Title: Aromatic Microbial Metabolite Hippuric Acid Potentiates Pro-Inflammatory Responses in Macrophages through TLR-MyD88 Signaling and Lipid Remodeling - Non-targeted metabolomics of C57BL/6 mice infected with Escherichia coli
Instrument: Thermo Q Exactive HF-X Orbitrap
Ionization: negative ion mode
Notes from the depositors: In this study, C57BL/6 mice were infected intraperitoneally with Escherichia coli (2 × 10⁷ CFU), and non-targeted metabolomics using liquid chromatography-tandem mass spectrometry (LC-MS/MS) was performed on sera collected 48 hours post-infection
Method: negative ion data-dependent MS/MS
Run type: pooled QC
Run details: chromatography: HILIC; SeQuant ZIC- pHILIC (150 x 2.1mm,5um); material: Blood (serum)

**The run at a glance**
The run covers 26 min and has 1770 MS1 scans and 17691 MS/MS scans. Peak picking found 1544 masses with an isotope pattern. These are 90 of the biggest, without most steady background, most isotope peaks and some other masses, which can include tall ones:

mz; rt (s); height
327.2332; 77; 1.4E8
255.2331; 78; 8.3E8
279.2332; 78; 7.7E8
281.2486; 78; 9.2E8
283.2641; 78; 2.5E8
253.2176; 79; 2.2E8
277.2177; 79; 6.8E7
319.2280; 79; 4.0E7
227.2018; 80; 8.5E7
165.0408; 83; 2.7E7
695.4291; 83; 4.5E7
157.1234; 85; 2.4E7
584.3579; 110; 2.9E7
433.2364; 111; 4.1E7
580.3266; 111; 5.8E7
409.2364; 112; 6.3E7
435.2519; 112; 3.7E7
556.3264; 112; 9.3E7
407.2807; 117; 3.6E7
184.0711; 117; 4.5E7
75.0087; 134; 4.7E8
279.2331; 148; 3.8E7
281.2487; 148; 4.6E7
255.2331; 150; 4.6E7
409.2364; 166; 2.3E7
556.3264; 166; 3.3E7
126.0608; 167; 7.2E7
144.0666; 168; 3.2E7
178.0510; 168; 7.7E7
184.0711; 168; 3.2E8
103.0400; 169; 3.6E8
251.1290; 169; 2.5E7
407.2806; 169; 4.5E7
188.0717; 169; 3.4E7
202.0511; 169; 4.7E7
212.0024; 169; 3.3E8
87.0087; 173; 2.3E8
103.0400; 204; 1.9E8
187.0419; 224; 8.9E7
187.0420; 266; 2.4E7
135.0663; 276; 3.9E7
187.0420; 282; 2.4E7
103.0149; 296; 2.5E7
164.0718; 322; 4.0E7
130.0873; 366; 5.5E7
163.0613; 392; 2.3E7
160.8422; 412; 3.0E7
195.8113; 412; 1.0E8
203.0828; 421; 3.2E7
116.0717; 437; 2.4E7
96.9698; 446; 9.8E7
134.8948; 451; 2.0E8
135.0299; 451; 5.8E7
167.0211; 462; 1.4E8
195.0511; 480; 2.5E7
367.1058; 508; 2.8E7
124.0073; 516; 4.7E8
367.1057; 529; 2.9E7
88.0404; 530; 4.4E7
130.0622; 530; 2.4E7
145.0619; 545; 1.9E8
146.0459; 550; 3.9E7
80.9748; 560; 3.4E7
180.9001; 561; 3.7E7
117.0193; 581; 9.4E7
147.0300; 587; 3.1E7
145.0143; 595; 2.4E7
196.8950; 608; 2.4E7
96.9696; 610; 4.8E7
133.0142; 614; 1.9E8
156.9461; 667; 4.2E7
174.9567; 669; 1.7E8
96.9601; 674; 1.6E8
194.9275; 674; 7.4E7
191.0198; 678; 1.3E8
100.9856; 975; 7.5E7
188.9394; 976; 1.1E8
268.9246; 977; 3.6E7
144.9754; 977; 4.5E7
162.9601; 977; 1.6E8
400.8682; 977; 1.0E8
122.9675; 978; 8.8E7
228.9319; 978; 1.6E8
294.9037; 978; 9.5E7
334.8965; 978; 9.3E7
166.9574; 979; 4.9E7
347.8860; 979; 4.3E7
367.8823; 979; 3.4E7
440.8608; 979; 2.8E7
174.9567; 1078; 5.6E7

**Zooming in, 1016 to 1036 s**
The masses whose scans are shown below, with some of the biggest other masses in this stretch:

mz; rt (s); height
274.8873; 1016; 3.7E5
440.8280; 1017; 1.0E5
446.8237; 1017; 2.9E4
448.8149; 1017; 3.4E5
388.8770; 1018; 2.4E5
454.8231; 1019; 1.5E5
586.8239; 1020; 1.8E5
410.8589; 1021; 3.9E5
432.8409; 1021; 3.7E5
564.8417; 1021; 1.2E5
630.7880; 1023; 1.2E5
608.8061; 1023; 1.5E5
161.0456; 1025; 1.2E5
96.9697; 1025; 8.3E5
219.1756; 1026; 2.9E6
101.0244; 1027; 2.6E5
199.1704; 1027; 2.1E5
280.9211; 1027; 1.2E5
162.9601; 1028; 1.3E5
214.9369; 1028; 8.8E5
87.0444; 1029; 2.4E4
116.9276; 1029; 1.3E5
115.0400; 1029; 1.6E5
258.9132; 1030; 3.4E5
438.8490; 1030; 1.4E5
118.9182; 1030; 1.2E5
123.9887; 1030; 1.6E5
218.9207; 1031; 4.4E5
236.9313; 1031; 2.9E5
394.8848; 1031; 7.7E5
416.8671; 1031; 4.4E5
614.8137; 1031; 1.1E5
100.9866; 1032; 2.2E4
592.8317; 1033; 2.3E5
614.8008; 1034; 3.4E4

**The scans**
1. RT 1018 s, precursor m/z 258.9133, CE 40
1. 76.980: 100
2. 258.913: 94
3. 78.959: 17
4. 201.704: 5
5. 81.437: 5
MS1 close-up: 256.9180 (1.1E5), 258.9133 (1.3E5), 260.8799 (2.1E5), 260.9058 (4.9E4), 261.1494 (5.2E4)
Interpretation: Likely inorganic or metal-containing ion. This scan alone may not settle the call. Estimated probability 0.78.

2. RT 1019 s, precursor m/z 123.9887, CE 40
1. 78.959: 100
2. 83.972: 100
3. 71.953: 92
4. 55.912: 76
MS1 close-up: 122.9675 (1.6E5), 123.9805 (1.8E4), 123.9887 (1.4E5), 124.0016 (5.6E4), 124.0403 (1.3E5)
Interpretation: Likely inorganic or metal-containing ion. Estimated probability 0.65. The spectrum may be mixed.

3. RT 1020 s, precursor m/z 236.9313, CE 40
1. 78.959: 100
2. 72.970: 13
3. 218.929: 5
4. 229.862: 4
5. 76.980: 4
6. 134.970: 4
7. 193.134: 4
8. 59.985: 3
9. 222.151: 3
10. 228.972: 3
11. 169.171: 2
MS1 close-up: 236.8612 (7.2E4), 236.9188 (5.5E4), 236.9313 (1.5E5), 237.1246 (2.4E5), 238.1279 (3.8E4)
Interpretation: Likely inorganic or metal-containing ion. Estimated probability 0.80. The spectrum may be mixed.

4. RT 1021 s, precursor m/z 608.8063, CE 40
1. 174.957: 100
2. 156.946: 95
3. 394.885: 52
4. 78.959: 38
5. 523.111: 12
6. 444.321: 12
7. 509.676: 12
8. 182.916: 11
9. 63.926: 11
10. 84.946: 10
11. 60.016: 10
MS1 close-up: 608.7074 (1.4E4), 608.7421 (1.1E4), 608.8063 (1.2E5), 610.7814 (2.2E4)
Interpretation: Likely inorganic or metal-containing ion. Estimated probability 0.80.

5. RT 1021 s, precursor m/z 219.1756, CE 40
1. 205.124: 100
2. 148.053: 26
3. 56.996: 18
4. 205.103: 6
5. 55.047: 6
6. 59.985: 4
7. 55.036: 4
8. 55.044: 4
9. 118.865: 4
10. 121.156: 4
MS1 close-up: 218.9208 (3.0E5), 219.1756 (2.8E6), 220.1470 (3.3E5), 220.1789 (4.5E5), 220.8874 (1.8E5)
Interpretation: Tentative composition C15H23O-. Much of the strong signal is not assigned to this ion.

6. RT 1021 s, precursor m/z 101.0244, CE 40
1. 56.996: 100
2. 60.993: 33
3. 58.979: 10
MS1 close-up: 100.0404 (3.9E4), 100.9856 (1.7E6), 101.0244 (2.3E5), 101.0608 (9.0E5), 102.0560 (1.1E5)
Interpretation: Ion formula C4H5O3-; adduct and structure open. The spectrum may be mixed.

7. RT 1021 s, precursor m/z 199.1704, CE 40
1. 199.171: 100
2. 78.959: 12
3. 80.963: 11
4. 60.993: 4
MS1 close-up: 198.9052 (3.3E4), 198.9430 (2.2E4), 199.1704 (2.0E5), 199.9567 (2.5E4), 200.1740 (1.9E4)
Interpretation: Tentative composition C12H23O2-.

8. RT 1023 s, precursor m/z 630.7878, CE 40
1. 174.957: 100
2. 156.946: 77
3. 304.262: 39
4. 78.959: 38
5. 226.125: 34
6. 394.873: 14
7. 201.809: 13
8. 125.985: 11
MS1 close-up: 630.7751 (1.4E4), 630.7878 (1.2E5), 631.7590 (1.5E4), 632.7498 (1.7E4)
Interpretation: Likely inorganic or metal-containing ion. Estimated probability 0.65.

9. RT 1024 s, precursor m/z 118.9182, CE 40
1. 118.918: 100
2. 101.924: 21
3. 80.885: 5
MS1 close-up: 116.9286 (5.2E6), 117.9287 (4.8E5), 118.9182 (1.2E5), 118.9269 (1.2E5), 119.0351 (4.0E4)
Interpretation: Likely inorganic or metal-containing ion. This scan alone may not settle the call. Estimated probability 0.78. The spectrum may be mixed.

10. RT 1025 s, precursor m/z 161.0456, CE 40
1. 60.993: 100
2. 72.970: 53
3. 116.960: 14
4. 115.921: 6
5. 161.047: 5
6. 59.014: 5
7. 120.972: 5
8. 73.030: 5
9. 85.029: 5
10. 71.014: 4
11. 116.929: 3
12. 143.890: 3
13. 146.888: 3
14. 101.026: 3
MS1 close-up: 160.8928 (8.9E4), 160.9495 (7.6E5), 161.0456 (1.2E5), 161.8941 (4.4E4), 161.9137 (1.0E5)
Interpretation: Ion formula C6H9O5-; adduct and structure open. Estimated probability 0.99.
Peaks: m/z 59.014 C2H3O2-; m/z 60.993 CHO3-; m/z 71.014 C3H3O2- (C3H6O3 lost); m/z 73.030 C3H5O2- (C3H4O3 lost); m/z 85.029 C4H5O2- (C2H4O3 lost); m/z 161.047 C6H9O5- (precursor)

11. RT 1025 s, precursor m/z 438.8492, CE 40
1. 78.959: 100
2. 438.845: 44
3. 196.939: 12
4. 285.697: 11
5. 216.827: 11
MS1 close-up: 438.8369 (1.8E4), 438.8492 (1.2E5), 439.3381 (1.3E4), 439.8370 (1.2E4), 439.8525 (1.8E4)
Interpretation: Likely inorganic or metal-containing ion. Estimated probability 0.65.

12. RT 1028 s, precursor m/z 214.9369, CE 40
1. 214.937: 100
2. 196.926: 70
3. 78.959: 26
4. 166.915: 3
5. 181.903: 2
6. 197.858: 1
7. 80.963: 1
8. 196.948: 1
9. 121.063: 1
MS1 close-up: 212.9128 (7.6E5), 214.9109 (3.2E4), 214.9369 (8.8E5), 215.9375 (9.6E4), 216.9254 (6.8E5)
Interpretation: Likely inorganic or metal-containing ion. Estimated probability 0.80.

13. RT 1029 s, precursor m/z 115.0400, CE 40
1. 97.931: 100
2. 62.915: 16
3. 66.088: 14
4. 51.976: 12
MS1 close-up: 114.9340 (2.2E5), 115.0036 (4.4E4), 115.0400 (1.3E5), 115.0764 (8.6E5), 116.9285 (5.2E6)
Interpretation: Tentative composition C5H7O3-. The spectrum may be mixed.

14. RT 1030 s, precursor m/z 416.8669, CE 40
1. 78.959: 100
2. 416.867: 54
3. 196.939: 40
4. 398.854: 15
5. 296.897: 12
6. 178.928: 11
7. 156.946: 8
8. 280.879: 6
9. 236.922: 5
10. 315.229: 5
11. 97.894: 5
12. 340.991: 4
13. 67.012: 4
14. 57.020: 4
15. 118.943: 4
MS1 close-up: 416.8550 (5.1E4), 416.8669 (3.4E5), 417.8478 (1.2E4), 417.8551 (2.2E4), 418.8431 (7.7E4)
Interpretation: Likely inorganic or metal-containing ion. Estimated probability 0.80.

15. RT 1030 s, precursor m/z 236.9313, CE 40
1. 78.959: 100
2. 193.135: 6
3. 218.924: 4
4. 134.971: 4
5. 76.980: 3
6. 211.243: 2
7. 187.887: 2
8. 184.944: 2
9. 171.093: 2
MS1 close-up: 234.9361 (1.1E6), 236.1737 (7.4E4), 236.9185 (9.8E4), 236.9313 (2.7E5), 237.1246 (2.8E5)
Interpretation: Likely inorganic or metal-containing ion. Estimated probability 0.80. The spectrum may be mixed.

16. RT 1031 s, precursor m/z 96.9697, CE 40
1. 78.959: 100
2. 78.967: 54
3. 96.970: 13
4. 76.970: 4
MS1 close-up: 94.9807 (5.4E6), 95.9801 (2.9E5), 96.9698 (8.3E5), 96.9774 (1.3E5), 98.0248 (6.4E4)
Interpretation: Likely inorganic or metal-containing ion. This scan alone may not settle the call. Estimated probability 0.78.

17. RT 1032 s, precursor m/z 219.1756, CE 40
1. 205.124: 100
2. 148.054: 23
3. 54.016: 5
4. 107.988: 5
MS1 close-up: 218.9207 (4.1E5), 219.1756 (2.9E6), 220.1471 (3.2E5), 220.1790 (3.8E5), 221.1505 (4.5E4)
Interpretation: Tentative composition C15H23O-. Much of the strong signal is not assigned to this ion.

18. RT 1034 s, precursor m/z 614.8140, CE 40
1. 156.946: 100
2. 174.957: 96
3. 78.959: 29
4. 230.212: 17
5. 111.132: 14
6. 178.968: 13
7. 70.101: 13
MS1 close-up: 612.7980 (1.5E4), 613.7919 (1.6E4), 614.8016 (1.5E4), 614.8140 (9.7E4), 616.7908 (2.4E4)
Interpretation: Likely inorganic or metal-containing ion. Estimated probability 0.80.

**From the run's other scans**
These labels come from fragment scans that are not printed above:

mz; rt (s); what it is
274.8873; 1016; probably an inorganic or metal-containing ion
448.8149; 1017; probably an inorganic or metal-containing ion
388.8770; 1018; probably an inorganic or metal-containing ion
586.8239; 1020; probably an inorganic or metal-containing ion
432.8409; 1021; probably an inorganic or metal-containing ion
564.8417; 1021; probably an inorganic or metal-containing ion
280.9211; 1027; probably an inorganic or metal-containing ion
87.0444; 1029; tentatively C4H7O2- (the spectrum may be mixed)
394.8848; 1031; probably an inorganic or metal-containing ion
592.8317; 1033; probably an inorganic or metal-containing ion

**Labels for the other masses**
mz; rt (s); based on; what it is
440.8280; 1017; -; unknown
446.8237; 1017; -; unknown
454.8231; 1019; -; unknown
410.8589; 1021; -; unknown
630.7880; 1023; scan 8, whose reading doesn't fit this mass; unknown
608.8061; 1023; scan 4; probably an inorganic or metal-containing ion
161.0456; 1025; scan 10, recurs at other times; C6H9O5- (perhaps background, or a peak's tail)
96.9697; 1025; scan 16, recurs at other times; probably an inorganic or metal-containing ion (perhaps background, or a peak's tail)
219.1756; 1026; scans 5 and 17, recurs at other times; tentatively C15H23O- (the spectrum may be mixed) (perhaps background, or a peak's tail)
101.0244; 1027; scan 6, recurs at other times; probably C4H5O3- (the spectrum may be mixed) (perhaps background, or a peak's tail)
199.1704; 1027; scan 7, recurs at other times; tentatively C12H23O2- (perhaps background, or a peak's tail)
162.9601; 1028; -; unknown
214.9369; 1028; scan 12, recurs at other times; probably an inorganic or metal-containing ion (perhaps background, or a peak's tail)
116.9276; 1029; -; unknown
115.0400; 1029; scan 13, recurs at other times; tentatively C5H7O3- (the spectrum may be mixed) (perhaps background, or a peak's tail)
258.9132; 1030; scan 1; probably an inorganic or metal-containing ion
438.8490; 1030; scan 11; probably an inorganic or metal-containing ion
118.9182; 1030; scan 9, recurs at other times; probably an inorganic or metal-containing ion (perhaps background, or a peak's tail)
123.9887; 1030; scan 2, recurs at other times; probably an inorganic or metal-containing ion (perhaps background, or a peak's tail)
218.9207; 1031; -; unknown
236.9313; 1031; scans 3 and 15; probably an inorganic or metal-containing ion
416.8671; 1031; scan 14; probably an inorganic or metal-containing ion
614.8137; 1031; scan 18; probably an inorganic or metal-containing ion
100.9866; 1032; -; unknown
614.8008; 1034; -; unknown